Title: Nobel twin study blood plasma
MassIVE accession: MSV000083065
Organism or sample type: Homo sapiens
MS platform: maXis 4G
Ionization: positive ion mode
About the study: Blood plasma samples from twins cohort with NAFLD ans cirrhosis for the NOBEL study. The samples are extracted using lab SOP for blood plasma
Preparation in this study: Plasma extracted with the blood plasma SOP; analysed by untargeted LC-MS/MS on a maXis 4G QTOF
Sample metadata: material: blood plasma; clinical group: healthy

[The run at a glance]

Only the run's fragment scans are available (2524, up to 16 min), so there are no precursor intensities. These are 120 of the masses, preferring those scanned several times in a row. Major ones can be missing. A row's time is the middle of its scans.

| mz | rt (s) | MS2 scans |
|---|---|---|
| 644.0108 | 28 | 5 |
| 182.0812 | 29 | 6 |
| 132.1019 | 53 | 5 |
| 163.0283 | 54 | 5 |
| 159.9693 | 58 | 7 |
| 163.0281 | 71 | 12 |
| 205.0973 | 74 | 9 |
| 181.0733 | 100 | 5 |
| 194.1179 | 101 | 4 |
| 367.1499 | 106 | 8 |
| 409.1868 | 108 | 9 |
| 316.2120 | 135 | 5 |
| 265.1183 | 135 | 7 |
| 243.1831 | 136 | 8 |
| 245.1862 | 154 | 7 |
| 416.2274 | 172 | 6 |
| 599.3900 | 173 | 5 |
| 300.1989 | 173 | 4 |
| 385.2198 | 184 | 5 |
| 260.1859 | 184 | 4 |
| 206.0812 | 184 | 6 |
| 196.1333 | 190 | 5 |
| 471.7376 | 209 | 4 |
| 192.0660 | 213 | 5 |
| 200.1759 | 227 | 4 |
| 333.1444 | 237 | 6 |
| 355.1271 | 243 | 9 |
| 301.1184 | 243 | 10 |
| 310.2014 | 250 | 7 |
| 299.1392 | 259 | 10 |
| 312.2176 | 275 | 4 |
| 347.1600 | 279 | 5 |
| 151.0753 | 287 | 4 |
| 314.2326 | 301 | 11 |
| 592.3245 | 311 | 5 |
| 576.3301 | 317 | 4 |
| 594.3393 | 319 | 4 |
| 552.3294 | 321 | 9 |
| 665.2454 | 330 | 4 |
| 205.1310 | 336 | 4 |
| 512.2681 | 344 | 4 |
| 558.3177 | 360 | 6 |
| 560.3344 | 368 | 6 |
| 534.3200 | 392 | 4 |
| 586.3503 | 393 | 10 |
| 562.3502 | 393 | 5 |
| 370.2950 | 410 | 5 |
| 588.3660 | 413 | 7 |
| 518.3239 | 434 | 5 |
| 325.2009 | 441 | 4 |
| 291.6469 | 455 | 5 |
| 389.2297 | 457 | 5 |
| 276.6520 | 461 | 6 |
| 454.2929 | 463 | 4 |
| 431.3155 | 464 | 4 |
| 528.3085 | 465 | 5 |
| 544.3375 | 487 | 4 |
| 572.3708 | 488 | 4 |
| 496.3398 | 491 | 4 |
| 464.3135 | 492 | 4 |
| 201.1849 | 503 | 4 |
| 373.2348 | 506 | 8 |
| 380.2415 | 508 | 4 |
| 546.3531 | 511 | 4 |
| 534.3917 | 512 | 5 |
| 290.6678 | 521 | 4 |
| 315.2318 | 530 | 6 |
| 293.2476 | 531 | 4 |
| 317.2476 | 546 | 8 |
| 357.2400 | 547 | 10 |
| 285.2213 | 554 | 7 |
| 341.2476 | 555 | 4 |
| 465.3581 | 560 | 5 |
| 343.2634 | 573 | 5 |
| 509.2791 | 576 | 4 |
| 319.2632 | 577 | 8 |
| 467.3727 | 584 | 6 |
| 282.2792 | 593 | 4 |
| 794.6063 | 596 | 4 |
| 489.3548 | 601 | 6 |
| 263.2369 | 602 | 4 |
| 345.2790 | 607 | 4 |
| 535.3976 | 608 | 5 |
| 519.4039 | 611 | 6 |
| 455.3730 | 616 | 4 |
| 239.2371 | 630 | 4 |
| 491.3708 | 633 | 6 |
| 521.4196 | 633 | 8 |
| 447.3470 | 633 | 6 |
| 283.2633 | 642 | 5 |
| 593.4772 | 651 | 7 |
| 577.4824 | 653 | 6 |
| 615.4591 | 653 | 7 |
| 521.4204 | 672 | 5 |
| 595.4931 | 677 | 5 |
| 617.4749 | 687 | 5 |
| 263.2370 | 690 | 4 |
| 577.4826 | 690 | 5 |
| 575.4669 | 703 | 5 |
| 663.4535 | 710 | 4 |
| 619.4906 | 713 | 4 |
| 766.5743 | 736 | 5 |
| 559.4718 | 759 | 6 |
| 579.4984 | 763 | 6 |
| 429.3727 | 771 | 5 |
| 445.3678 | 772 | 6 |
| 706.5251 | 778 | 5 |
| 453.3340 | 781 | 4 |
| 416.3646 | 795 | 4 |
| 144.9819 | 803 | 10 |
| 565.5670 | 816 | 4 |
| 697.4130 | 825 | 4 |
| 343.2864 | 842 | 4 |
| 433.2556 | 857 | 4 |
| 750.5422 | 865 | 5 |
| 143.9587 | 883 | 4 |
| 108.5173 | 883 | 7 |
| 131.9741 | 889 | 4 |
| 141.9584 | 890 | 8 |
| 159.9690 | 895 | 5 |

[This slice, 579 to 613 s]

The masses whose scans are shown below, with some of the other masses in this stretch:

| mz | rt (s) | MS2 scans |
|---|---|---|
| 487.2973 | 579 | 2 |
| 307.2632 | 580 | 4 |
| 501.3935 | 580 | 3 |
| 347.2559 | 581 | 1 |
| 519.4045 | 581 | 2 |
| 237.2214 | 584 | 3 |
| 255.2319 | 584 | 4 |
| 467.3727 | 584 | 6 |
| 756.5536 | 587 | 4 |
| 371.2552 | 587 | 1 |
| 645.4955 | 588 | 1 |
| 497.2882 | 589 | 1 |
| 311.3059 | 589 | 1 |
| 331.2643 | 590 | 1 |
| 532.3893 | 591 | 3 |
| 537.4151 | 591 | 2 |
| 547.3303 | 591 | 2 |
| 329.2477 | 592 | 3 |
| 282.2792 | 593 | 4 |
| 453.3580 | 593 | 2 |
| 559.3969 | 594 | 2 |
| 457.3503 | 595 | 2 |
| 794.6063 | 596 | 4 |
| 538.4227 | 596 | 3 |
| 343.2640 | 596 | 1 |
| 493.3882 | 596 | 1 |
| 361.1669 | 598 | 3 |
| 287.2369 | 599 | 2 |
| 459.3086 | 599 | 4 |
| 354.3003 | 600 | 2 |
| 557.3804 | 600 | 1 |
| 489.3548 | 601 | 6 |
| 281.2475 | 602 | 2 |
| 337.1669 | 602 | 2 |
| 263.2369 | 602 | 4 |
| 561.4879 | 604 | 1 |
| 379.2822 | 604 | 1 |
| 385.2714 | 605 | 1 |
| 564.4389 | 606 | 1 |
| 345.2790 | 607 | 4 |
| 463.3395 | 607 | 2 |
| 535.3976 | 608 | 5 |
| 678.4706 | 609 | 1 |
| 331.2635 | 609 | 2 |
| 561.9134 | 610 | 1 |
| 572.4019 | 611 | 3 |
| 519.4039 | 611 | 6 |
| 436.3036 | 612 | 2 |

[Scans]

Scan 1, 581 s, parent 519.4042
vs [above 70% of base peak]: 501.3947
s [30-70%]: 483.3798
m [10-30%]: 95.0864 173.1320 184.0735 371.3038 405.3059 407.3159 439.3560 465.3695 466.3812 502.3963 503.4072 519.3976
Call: The ion is C32H55O5+. Estimated probability 0.92.
Fragment ions: 501.3947 = C32H53O4+ loss of H2O; 466.3812 = C32H50O2+•; 439.3560 = C30H47O2+; 407.3159 = C25H43O4+; 173.1320 = C13H17+; 95.0864 = C7H11+

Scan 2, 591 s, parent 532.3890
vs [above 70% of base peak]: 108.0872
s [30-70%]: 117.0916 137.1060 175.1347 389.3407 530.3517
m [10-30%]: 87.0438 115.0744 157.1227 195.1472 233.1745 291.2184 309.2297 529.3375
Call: Fragments with one fitting formula: 157.1227 C9H17O2+, 87.0438 C4H7O2+.

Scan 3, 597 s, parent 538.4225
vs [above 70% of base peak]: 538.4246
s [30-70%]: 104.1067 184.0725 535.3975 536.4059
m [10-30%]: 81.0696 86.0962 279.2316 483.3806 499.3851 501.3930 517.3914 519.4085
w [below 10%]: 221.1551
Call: Likely formula C28H60NO6P ([M+H]+, ion C28H61NO6P+). Estimated probability 0.92.
Fragment ions: 538.4246 = C28H61NO6P+ precursor; 483.3806 = C25H56O6P+ loss of C3H5N; 279.2316 = C18H31O2+; 184.0725 = C5H15NO4P+; 104.1067 = C5H14NO+; 86.0962 = C5H12N+; 81.0696 = C6H9+

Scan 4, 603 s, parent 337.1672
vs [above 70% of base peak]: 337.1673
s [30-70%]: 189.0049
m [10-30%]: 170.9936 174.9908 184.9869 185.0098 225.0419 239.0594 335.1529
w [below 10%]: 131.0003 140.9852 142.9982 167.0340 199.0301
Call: Likely metal adduct ion. This scan alone may not settle the call. Estimated probability 0.86.

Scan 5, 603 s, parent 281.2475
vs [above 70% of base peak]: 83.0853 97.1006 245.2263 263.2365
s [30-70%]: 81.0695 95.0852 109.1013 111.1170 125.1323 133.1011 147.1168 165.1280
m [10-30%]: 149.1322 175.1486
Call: Likely formula C18H32O2 ([M+H]+, ion C18H33O2+). Estimated probability 0.84.
Fragment ions: 263.2365 = C18H31O+ loss of H2O; 245.2263 = C18H29+ loss of 2 H2O; 165.1280 = C11H17O+; 149.1322 = C11H17+; 147.1168 = C11H15+; 133.1011 = C10H13+; 125.1323 = C9H17+; 111.1170 = C8H15+; 109.1013 = C8H13+; 97.1006 = C7H13+; 95.0852 = C7H11+; 83.0853 = C6H11+; 81.0695 = C6H9+

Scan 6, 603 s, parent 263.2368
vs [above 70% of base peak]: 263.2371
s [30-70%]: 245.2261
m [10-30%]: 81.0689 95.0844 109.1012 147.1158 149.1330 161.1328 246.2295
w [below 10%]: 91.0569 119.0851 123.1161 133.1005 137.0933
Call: Comes out with scan 5, and together they fit one molecule, C18H32O2, as [M+H]+ there and [M+H-H2O]+ here. The ion is then C18H31O+.
Fragment ions: 263.2371 = C18H31O+ precursor; 245.2261 = C18H29+ loss of H2O; 161.1328 = C12H17+; 149.1330 = C11H17+; 147.1158 = C11H15+; 133.1005 = C10H13+; 123.1161 = C9H15+; 119.0851 = C9H11+; 109.1012 = C8H13+; 81.0689 = C6H9+

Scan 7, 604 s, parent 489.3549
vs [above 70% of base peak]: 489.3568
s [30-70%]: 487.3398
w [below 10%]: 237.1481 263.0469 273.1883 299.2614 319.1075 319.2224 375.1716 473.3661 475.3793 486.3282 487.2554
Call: Best ion formula, uncertain: C28H50NaO5+.

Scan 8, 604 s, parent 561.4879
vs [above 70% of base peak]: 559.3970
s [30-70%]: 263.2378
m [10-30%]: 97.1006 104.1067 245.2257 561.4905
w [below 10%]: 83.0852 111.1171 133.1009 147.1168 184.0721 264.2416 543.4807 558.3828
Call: Appears at about the same time as scan 5, and the two masses fit one molecule, C18H32O2, as [M+H]+ there and [2M+H]+ here. That would make the ion C36H65O4+.

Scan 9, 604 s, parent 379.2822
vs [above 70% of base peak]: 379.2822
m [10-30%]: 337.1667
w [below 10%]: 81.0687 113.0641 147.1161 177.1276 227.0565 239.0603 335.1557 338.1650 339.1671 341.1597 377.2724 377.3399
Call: The ion is C21H40NaO4+. Another ion of the same compound would help confirm this.

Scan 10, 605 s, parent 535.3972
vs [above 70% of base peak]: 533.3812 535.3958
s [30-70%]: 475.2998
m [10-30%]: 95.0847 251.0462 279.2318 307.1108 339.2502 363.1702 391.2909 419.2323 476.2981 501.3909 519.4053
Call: Best ion formula, uncertain: C30H56NaO6+.

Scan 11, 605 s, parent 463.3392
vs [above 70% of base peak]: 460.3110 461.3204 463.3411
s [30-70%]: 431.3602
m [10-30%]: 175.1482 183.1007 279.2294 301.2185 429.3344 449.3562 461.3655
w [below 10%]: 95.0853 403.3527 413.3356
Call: Best ion formula, uncertain: C26H48NaO5+. Another ion of the same compound would help confirm this.

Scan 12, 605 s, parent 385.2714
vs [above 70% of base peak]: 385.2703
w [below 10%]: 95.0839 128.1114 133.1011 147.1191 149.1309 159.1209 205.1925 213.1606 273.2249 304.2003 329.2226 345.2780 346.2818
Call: Best ion formula, uncertain: C23H38NaO3+.

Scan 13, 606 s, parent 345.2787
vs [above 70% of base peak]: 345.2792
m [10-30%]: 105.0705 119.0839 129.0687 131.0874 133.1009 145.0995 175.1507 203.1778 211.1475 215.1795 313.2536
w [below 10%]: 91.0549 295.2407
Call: The ion is C23H37O2+.

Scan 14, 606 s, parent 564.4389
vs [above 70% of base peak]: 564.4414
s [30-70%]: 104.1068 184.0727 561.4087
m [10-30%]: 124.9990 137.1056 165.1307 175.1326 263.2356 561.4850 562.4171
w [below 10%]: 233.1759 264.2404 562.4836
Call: Best ion formula, uncertain: C30H63NO6P+. This scan alone may not settle the call.

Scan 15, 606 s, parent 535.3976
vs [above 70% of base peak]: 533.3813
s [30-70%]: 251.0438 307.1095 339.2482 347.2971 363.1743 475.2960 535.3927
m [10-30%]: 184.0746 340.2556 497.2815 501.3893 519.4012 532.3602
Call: Unassigned.

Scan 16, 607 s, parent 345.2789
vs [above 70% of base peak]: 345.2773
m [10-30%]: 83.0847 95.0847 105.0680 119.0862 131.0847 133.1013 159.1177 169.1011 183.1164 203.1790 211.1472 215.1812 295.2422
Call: Best ion formula, uncertain: C23H37O2+.

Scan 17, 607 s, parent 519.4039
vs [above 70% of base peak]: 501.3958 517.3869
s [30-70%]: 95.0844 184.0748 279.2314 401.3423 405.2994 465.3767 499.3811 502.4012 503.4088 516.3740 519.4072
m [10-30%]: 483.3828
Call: Precursor loses 2 H2O to 483.3828.

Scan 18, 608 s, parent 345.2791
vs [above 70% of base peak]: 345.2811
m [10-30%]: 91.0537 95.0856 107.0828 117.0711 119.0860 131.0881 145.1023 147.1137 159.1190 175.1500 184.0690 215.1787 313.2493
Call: Fragments with one fitting formula: 95.0856 C7H11+, 91.0537 C7H7+. Commonly read as 91.0537 (benzyl or tropylium), though other structures fit.

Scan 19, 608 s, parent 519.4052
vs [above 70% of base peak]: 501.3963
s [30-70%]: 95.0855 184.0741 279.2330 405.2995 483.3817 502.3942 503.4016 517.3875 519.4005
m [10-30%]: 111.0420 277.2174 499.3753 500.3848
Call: Fragments with one fitting formula: 95.0855 C7H11+.

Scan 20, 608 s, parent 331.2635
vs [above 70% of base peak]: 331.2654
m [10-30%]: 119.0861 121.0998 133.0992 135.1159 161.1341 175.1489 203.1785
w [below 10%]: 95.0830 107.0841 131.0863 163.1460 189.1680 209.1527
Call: Not annotated.

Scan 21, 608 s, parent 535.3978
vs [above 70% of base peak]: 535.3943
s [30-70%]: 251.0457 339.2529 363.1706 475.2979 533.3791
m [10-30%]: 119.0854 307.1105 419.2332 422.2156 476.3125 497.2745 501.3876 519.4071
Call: Best ion formula, uncertain: C30H56NaO6+. This scan alone may not settle the call.

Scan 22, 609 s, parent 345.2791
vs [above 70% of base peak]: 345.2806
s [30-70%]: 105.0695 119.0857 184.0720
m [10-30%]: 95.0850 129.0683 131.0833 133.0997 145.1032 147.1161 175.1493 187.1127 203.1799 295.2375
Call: Fragments with one fitting formula: 119.0857 C9H11+, 105.0695 C8H9+, 95.0850 C7H11+.

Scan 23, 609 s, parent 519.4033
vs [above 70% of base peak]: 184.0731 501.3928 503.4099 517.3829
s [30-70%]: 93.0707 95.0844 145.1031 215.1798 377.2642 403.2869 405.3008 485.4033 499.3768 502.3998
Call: Precursor loses H2O to 501.3928.

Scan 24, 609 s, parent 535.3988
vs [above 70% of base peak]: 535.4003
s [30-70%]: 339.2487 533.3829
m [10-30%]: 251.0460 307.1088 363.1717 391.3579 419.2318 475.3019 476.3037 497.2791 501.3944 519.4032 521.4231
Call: Not annotated.

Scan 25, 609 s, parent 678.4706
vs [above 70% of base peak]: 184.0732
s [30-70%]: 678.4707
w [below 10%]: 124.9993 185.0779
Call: Likely formula C35H68NO9P ([M+H]+, ion C35H69NO9P+). Estimated probability 0.74. Class: Glycerophospholipids. This scan alone may not settle the call.
Fragment ions: 678.4707 = C35H69NO9P+ precursor; 184.0732 = C5H15NO4P+; 124.9993 = C2H6O4P+

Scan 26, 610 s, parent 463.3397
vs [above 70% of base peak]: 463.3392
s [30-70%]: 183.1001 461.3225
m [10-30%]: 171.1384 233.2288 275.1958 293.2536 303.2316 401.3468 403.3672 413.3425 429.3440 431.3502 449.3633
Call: Best ion formula, uncertain: C28H47O5+. This scan alone may not settle the call.

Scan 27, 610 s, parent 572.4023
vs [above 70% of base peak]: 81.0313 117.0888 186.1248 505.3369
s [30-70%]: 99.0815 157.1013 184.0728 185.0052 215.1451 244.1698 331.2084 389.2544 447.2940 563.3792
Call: Fragments with one fitting formula: 157.1013 C12H13+.

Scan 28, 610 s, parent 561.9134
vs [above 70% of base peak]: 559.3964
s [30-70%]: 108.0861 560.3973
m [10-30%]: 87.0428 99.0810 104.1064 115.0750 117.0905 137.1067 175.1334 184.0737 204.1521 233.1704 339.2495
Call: Fragments with one fitting formula: 137.1067 C8H13N2+, 117.0905 C6H13O2+, 115.0750 C6H11O2+, 104.1064 C5H14NO+. Commonly read as 104.1064 (choline), though other structures fit.

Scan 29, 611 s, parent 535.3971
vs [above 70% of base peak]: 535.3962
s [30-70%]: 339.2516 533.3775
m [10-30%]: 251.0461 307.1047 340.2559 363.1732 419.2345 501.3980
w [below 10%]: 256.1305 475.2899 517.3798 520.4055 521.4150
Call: Best ion formula, uncertain: C30H56NaO6+.

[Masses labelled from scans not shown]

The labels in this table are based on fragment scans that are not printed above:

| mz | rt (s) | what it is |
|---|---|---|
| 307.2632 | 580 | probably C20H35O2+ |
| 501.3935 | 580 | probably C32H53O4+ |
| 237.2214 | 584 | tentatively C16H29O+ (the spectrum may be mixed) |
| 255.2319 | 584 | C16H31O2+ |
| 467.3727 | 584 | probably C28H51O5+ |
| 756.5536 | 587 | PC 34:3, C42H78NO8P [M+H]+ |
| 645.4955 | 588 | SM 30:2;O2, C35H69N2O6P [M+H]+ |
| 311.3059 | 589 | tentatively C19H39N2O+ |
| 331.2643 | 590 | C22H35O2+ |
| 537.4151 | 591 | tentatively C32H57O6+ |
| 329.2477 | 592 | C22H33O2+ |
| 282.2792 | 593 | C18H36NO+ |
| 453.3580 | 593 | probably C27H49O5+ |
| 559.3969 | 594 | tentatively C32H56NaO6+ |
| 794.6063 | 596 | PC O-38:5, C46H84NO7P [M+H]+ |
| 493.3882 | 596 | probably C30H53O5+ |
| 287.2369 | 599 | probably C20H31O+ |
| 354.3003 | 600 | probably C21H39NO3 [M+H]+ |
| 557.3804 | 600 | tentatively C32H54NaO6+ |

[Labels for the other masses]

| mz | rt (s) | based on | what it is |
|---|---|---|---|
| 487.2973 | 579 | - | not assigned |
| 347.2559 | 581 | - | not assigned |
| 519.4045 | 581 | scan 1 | C32H55O5+ |
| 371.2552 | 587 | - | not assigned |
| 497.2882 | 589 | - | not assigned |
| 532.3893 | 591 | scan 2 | not assigned |
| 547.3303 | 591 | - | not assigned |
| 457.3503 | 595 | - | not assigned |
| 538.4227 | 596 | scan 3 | probably C28H60NO6P [M+H]+ |
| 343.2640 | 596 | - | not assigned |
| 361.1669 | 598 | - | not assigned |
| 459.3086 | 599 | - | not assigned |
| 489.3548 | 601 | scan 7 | tentatively C28H50NaO5+ |
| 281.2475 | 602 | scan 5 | probably C18H32O2 [M+H]+ |
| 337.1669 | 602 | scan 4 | probably a metal adduct ion |
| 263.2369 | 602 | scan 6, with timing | probably [M+H-H2O]+ of the molecule that gives 281.2475 (C18H32O2) |
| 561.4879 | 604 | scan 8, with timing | probably [2M+H]+ of the molecule that gives 281.2475 (C18H32O2) |
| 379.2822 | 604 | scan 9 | probably C21H40NaO4+ |
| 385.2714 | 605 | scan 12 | tentatively C23H38NaO3+ |
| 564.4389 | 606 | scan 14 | tentatively C30H63NO6P+ |
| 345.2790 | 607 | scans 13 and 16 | probably C23H37O2+ |
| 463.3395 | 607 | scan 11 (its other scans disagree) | tentatively C26H48NaO5+ |
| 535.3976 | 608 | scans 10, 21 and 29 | tentatively C30H56NaO6+ |
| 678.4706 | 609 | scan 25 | probably C35H68NO9P [M+H]+ |
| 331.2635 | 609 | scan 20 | not assigned |
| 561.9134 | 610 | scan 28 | not assigned |
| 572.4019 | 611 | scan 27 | not assigned |
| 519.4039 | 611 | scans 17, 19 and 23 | not assigned |
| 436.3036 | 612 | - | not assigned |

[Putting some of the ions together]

- At 602 s, 3 masses probably come from one molecule, C18H32O2: 281.2475 [M+H]+, 263.2369 [M+H-H2O]+ and 561.4879 [2M+H]+.